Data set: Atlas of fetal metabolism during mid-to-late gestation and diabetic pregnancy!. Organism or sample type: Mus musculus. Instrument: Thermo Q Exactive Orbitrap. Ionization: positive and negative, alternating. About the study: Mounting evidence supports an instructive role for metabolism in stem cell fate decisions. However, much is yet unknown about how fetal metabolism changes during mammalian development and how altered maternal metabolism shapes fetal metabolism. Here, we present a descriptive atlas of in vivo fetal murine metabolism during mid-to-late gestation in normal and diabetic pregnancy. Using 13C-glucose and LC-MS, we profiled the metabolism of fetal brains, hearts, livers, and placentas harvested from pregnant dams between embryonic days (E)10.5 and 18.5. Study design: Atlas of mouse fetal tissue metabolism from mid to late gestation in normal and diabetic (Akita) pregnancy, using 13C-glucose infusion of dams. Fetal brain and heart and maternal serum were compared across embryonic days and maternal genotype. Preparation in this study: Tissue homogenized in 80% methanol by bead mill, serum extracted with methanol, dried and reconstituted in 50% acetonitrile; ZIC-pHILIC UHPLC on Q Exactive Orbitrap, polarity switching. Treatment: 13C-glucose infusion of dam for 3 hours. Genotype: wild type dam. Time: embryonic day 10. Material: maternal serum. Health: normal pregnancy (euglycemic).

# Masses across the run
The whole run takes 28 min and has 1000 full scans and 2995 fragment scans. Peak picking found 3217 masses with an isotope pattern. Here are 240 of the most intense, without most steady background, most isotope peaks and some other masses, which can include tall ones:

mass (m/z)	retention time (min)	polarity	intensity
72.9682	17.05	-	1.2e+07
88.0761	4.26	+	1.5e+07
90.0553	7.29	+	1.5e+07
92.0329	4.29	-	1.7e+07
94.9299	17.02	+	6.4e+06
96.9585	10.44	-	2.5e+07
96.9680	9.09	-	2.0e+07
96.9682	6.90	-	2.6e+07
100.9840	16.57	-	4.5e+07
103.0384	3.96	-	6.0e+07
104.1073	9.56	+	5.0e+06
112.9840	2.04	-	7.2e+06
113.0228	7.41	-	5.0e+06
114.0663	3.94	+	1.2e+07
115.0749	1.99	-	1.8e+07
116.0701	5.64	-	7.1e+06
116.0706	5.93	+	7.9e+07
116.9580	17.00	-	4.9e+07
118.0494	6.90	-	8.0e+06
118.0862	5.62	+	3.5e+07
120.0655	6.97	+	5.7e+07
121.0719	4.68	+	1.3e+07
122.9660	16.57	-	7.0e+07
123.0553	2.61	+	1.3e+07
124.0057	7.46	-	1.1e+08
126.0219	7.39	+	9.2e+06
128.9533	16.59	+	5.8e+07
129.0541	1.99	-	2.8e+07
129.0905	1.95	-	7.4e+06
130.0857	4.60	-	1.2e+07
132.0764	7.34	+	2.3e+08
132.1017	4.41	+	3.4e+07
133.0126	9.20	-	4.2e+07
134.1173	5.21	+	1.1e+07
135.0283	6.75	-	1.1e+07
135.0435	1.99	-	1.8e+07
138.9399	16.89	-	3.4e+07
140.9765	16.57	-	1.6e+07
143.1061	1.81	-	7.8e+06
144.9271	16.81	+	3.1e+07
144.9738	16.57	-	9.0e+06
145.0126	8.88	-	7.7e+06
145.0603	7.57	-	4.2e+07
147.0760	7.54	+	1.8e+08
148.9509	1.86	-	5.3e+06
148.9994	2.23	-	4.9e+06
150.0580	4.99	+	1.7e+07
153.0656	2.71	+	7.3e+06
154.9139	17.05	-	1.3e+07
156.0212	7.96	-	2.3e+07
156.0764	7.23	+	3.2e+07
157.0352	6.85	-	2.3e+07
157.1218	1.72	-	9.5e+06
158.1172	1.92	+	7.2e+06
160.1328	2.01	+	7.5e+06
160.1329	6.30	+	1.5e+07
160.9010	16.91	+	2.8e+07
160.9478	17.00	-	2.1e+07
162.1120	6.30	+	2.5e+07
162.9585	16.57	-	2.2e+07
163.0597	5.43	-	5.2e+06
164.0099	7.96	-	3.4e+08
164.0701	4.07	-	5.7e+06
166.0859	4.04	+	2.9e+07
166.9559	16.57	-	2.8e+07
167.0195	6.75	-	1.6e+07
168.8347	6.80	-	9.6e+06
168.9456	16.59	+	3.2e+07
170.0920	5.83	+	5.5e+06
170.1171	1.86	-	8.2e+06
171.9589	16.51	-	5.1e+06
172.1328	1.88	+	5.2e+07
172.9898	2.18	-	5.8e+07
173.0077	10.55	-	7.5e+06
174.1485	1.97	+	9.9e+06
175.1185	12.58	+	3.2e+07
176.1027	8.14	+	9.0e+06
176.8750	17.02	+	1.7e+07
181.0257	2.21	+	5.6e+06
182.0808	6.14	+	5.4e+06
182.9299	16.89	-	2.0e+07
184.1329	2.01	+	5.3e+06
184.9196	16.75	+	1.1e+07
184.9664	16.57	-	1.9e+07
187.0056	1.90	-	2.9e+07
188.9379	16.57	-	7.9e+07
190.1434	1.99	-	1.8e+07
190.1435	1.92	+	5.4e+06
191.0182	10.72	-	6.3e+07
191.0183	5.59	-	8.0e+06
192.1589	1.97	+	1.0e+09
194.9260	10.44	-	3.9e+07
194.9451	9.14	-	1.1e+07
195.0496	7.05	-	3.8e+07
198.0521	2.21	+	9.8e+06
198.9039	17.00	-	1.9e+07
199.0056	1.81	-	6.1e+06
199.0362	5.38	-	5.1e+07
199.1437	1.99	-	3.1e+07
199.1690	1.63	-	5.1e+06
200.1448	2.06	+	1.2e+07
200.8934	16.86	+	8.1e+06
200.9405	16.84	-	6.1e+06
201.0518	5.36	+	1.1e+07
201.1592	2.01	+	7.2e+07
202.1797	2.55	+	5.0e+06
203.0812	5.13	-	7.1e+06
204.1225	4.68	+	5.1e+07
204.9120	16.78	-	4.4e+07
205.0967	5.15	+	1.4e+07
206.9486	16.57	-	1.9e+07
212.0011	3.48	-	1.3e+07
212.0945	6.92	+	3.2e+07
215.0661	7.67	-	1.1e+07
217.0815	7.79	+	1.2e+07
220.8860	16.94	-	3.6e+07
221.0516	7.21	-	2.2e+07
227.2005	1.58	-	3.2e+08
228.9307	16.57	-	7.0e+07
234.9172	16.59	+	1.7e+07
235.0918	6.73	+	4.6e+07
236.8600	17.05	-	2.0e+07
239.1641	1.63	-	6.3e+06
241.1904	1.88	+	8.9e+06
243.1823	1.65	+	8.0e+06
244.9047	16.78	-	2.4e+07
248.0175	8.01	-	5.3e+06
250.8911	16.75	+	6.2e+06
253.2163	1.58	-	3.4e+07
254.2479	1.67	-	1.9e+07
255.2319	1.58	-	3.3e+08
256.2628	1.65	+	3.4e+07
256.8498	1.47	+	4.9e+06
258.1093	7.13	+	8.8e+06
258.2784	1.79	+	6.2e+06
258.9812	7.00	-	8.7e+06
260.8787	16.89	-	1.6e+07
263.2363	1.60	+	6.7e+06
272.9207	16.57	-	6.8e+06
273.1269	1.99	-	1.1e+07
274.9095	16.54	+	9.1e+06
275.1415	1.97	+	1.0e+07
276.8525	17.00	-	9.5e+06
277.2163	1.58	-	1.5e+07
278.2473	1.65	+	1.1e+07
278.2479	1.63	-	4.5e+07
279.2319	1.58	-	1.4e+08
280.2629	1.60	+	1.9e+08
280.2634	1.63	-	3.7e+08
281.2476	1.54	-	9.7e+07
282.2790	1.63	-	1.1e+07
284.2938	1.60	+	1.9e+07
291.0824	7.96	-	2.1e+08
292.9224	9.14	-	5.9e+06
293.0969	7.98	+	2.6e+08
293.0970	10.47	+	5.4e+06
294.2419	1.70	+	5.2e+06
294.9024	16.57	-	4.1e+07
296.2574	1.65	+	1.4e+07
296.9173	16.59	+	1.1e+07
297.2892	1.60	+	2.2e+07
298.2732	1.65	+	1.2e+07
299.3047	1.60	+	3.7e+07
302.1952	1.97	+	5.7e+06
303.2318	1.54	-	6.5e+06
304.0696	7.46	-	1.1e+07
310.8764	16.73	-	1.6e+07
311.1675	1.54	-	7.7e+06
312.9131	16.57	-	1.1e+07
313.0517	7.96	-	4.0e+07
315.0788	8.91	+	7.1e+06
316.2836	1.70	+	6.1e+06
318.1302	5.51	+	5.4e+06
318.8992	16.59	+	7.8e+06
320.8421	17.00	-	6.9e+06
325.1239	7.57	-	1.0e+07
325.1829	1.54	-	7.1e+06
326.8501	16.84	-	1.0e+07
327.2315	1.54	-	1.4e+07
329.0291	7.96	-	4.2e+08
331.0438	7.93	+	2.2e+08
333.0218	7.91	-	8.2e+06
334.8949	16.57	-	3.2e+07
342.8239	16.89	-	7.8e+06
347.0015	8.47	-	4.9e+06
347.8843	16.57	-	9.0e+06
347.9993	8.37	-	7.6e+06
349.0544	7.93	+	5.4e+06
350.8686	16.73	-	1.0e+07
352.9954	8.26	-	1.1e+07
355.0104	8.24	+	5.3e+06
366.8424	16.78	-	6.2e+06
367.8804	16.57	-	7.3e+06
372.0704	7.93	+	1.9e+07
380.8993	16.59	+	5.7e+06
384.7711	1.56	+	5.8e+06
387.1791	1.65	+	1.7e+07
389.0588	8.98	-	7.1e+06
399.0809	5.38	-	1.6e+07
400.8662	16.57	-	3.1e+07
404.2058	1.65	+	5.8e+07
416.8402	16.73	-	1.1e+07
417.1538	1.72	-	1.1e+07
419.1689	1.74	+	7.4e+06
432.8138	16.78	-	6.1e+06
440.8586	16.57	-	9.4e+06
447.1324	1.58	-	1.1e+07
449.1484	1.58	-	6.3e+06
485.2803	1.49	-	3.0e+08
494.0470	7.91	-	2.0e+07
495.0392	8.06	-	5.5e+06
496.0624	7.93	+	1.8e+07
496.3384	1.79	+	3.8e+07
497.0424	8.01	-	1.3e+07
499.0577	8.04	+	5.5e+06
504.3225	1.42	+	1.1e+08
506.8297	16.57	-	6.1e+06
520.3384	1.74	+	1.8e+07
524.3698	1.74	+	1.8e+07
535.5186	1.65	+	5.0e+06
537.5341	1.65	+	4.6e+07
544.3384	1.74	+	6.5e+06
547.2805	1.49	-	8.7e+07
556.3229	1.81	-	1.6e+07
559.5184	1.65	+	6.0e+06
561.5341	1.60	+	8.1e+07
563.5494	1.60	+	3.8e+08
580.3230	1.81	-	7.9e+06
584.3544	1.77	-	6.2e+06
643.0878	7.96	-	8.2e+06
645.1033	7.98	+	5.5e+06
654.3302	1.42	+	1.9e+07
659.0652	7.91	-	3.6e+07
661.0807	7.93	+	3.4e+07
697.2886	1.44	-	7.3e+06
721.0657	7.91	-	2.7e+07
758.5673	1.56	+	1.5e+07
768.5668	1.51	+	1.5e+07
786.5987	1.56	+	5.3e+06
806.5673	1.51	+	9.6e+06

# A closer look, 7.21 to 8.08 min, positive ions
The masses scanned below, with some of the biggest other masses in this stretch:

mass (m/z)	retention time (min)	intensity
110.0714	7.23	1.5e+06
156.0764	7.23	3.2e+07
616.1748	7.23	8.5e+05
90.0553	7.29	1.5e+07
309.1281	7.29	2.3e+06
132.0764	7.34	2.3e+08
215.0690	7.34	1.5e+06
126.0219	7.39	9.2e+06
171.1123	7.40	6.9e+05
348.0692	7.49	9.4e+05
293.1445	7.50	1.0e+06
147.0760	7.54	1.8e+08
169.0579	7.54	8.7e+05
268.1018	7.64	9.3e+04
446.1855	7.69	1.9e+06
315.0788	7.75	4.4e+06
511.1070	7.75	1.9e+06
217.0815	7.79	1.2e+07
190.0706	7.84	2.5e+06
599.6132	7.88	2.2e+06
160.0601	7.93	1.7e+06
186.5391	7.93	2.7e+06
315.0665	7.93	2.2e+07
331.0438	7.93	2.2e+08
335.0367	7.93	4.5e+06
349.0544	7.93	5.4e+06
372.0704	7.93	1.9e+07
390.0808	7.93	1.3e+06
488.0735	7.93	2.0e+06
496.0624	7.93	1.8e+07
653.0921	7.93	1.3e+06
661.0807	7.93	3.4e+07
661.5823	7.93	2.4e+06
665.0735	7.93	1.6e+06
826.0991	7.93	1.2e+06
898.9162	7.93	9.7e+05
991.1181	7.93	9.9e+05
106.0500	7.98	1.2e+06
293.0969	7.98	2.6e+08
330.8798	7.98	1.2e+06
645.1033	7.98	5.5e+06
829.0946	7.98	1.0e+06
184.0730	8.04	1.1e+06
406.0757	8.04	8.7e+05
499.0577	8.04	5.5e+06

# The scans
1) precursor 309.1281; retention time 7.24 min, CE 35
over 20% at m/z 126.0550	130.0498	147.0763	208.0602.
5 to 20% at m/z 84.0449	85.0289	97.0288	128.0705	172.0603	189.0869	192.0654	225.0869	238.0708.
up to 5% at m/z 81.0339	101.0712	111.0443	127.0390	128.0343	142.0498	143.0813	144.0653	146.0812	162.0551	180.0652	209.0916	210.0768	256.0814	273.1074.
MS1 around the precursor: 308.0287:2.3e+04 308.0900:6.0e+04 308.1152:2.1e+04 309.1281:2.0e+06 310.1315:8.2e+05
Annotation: Precursor loses C6H10O5 to 147.0763. By mass alone: 147.0763 C5H11N2O3+, 130.0498 C5H8NO3+, 85.0289 C4H5O2+, 84.0449 C4H6NO+.

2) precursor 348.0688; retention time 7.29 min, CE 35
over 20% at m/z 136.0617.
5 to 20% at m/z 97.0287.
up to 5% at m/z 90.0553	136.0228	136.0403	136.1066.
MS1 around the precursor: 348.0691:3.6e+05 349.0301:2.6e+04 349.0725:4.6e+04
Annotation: [M+H]+ of C10H14N5O7P, probably adenosine 5'-monophosphate, Nc1ncnc2c1ncn2C1OC(COP(=O)(O)O)C(O)C1O.
Peaks:
97.0287 = C5H5O2+
Candidates for C10H14N5O7P [M+H]+, with the chance of each:
adenosine 5'-monophosphate, Nc1ncnc2c1ncn2C1OC(COP(=O)(O)O)C(O)C1O: 0.78
2'-Adenylic acid, Nc1ncnc2c1ncn2C1OC(CO)C(O)C1OP(=O)(O)O: 0.04
other: 0.18

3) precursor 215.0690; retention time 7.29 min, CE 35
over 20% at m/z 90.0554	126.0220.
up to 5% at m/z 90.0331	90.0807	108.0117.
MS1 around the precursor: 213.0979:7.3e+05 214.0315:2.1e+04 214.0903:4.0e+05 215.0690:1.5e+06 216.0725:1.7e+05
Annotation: By mass alone: 90.0554 C3H8NO2+. Ranked ion formulas (unconfirmed): C5H15N2O5S+, score 0.16.

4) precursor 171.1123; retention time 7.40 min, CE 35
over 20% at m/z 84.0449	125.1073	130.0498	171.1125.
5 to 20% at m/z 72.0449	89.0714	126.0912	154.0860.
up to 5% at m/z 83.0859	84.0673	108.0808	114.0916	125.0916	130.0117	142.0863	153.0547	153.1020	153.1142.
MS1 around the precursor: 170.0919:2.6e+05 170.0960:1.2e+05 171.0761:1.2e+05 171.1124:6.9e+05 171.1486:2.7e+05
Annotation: Likely formula C8H14N2O2 ([M+H]+, ion C8H15N2O2+).
Peaks:
72.0449 = C3H6NO+
83.0859 = C6H11+
84.0449 = C4H6NO+
89.0714 = C3H9N2O+
108.0808 = C7H10N+
114.0916 = C6H12NO+
125.1073 = C7H13N2+
126.0912 = C7H12NO+
142.0863 = C7H12NO2+
153.1020 = C8H13N2O+
154.0860 = C8H12NO2+
171.1125 = precursor
Candidates for C8H14N2O2 [M+H]+, with the chance of each:
2-(2-cyanoethylamino)-3-methylbutanoic acid, CC(C)C(NCCC#N)C(=O)O: 0.06
CC1=NCCCCC(C(=O)O)N1: 0.06
other: 0.88

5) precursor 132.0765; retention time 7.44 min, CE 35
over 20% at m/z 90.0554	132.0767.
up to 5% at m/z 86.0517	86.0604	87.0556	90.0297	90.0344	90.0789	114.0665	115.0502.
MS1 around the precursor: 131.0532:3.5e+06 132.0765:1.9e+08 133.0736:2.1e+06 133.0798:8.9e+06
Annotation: [M+H]+ of C4H9N3O2, probably Creatine, CN(CC(=O)O)C(=N)N. Likely class: Carboxylic acids and derivatives.
Peaks:
90.0554 = C3H8NO2+
132.0767 = precursor
Candidates for C4H9N3O2 [M+H]+, with the chance of each:
Creatine, CN(CC(=O)O)C(=N)N: 0.85
other: 0.15

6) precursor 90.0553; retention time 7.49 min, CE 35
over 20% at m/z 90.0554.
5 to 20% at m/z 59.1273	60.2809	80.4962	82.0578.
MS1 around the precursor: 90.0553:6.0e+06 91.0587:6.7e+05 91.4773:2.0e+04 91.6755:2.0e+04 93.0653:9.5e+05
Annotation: Comes out with scan 5, which has this ion among its fragments, so it may be a piece formed before the scan. Going by this scan only: Composition C3H8NO2+; not identified further. A better scan would help confirm this.

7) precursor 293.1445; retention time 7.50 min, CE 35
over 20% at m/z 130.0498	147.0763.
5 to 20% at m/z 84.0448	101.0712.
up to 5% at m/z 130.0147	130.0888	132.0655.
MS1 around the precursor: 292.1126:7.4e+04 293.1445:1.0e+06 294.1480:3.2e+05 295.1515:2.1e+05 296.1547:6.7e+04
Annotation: Possibly a dimer of the ion at 147.0763. By mass alone: 147.0763 C5H11N2O3+, 130.0498 C5H8NO3+, 101.0712 C4H9N2O+, 84.0448 C4H6NO+.

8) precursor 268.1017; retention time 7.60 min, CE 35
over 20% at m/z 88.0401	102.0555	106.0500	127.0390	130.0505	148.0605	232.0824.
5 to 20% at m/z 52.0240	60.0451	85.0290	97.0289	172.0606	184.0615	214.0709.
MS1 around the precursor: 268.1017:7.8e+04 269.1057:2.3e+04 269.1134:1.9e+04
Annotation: Precursor loses 2 H2O to 232.0824, 3 H2O to 214.0709, C6H10O5 to 106.0500, C6H12O6 to 88.0401. By mass alone: 130.0505 C5H8NO3+, 106.0500 C3H8NO3+, 102.0555 C4H8NO2+, 88.0401 C3H6NO2+, 85.0290 C4H5O2+, 60.0451 C2H6NO+.

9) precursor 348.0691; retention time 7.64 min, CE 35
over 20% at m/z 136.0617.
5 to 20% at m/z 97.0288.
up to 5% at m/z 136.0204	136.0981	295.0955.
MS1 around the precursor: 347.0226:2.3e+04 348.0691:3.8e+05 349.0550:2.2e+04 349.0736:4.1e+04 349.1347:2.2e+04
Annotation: [M+H]+ of C10H14N5O7P, probably adenosine 5'-monophosphate, Nc1ncnc2c1ncn2C1OC(COP(=O)(O)O)C(O)C1O.
Peaks:
97.0288 = C5H5O2+
136.0617 = C5H6N5+ protonated adenine
Candidates for C10H14N5O7P [M+H]+, with the chance of each:
adenosine 5'-monophosphate, Nc1ncnc2c1ncn2C1OC(COP(=O)(O)O)C(O)C1O: 0.78
2'-Adenylic acid, Nc1ncnc2c1ncn2C1OC(CO)C(O)C1OP(=O)(O)O: 0.04
other: 0.18

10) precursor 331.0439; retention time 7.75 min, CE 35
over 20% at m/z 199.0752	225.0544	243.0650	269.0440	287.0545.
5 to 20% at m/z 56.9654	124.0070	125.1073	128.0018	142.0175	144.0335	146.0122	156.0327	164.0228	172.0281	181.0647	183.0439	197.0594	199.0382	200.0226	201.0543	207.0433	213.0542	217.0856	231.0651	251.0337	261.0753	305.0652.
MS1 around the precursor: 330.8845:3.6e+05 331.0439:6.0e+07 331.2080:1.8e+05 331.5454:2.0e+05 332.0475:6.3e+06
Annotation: Precursor loses CO2 to 287.0545. By mass alone: 125.1073 C7H13N2+. Ranked ion formulas (unconfirmed): C10H12N4O7P+, score 0.10.

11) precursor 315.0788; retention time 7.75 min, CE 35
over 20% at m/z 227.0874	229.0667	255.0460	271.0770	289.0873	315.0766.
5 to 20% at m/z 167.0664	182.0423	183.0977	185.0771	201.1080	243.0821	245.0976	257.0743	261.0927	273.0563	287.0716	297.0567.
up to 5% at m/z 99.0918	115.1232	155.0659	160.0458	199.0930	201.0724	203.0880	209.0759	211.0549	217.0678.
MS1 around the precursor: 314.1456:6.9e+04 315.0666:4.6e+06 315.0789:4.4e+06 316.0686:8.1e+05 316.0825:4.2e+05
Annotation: By mass alone: 99.0918 C5H11N2+. The spectrum may be mixed.

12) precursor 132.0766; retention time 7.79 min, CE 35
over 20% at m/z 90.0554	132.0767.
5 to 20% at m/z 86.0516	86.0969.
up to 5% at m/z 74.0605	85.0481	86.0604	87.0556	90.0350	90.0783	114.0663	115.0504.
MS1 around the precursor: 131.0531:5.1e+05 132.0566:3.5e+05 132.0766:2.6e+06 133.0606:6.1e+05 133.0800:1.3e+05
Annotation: Tentatively Creatine, CN(CC(=O)O)C(=N)N (C4H9N3O2, [M+H]+).
Peaks:
90.0554 = C3H8NO2+
132.0767 = precursor
Candidates for C4H9N3O2 [M+H]+, with the chance of each:
Creatine, CN(CC(=O)O)C(=N)N: 0.68
other: 0.32

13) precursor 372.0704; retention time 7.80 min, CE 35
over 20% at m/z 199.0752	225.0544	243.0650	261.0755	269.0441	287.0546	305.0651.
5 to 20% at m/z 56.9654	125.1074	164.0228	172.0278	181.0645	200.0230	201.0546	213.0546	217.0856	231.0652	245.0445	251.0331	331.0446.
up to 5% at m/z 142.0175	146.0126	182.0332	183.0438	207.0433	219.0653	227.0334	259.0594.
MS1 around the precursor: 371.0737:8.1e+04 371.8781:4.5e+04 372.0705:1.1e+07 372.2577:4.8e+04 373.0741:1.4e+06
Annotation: Probably not a sample metabolite as such: calcium adduct ion, CaC12H18N3O8+.

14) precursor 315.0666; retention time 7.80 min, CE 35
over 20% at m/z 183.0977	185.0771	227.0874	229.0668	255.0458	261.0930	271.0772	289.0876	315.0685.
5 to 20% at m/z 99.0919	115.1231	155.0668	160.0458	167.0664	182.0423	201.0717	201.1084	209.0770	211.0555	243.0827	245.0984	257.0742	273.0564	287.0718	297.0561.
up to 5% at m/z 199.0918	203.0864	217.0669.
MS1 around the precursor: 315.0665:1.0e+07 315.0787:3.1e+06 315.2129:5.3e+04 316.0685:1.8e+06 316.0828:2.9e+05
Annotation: Precursor loses CO to 287.0718, CO2 to 271.0772, C2H4O2 to 255.0458, C3H2O3 to 229.0668. By mass alone: 99.0919 C5H11N2+.

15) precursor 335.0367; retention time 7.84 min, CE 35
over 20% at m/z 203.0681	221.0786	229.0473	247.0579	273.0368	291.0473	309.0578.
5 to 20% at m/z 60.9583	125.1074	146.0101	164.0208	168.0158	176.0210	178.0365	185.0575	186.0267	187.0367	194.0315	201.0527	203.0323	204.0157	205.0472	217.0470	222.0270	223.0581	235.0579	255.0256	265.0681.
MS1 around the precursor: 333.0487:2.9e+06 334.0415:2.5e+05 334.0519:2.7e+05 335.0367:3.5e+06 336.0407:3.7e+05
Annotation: Precursor loses CO2 to 291.0473. By mass alone: 125.1074 C7H13N2+.

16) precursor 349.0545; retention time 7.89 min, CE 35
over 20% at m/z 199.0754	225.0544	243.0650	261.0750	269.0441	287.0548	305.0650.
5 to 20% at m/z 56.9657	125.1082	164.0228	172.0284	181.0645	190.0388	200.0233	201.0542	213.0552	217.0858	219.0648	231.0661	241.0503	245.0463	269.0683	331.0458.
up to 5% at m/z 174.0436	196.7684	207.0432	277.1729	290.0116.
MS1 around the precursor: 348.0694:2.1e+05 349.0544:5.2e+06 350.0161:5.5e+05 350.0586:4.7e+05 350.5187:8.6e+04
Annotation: Precursor loses H2O to 331.0458, CO2 to 305.0650. By mass alone: 125.1082 C7H13N2+. Ranked ion formulas (unconfirmed): C10H14N4O8P+, score 0.37; C8H19N2O9P2+, score 0.09. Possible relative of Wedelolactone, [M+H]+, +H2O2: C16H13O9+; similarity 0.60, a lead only.

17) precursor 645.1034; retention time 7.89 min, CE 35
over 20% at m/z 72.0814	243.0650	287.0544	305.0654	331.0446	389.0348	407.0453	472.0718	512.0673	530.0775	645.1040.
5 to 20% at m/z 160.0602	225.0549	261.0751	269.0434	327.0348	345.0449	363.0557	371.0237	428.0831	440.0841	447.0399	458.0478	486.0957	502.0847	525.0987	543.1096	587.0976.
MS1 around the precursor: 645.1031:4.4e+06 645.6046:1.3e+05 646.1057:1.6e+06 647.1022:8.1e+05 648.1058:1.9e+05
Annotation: By mass alone: 72.0814 C4H10N+.

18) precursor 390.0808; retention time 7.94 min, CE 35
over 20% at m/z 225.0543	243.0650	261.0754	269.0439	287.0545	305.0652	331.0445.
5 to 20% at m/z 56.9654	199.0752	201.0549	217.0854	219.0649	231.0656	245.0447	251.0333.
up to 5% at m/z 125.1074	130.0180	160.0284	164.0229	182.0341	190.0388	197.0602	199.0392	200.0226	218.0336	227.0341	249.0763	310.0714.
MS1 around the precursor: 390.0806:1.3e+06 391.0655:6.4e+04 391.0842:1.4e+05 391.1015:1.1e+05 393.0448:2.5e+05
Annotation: Ranked ion formulas (unconfirmed): C18H16NO9+, score 0.70. Assuming C18H16NO9+: fragment formulas: 331.0445 C16H11O8+, 305.0652 C15H13O7+, 287.0545 C15H11O6+, 269.0439 C15H9O5+, 261.0754 C14H13O5+, 245.0447 C13H9O5+, 243.0650 C14H11O4+, 231.0656 C13H11O4+, 225.0543 C14H9O3+, 219.0649 C12H11O4+, 217.0854 C13H13O3+, 201.0549 C12H9O3+, 199.0752 C13H11O2+.

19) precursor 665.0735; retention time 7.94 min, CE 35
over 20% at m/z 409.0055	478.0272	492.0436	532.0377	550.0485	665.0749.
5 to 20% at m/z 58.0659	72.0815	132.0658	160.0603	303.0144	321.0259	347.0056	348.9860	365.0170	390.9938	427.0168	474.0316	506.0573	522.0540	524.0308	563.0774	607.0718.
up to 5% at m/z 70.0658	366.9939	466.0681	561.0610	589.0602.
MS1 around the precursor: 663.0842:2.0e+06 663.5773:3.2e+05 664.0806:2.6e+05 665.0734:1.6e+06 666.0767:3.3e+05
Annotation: By mass alone: 132.0658 C5H10NO3+, 72.0815 C4H10N+, 58.0659 C3H8N+.

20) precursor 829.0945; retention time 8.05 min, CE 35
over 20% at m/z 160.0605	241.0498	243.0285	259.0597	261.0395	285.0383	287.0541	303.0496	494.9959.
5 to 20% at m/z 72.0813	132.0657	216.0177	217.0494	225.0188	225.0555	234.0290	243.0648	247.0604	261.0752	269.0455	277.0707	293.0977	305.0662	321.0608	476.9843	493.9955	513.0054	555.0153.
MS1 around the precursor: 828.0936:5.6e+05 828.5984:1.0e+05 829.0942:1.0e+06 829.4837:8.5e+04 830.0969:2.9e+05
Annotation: By mass alone: 132.0657 C5H10NO3+, 72.0813 C4H10N+.

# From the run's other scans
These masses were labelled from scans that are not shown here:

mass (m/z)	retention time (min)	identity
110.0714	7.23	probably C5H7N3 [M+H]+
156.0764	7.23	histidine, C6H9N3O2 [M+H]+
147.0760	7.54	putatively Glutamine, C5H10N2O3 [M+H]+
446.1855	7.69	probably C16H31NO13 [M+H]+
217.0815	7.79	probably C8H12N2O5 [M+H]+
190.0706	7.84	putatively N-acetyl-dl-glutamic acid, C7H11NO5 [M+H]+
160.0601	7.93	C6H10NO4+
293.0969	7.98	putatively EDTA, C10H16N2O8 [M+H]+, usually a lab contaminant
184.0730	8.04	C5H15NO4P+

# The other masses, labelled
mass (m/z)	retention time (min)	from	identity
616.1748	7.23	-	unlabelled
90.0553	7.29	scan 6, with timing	C3H8NO2+, probably an in-source fragment of the molecule that gives 132.0764 (likely Creatine)
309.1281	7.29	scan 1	unlabelled
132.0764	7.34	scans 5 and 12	likely Creatine, C4H9N3O2 [M+H]+
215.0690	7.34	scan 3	unlabelled
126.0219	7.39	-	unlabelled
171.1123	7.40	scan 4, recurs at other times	probably C8H14N2O2 [M+H]+ (perhaps background, or a peak's tail)
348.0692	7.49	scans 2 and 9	likely adenosine 5'-monophosphate, C10H14N5O7P [M+H]+
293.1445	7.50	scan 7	unlabelled
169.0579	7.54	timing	probably [M+Na]+ of the molecule that gives 147.0760 (putatively Glutamine)
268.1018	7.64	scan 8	unlabelled
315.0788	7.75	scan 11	unlabelled
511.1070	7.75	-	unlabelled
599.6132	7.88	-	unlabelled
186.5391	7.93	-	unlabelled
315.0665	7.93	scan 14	unlabelled
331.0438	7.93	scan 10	unlabelled
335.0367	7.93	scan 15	unlabelled
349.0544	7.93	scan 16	unlabelled
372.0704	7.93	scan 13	probably a calcium adduct ion
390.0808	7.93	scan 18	unlabelled
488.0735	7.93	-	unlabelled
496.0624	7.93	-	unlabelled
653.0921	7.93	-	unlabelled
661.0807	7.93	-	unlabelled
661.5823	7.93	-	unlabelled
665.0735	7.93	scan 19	unlabelled
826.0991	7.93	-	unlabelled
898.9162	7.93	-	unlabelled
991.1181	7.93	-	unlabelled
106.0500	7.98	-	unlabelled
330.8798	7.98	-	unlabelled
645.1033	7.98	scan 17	unlabelled
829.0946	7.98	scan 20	unlabelled
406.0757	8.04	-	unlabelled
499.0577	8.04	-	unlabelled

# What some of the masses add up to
- At 7.34 min, 2 masses probably come from one molecule, likely Creatine (C4H9N3O2): 132.0764 [M+H]+ and 90.0553 fragment.
- At 7.54 min, 2 masses probably come from one molecule, putatively Glutamine (C5H10N2O3): 147.0760 [M+H]+ and 169.0579 [M+Na]+.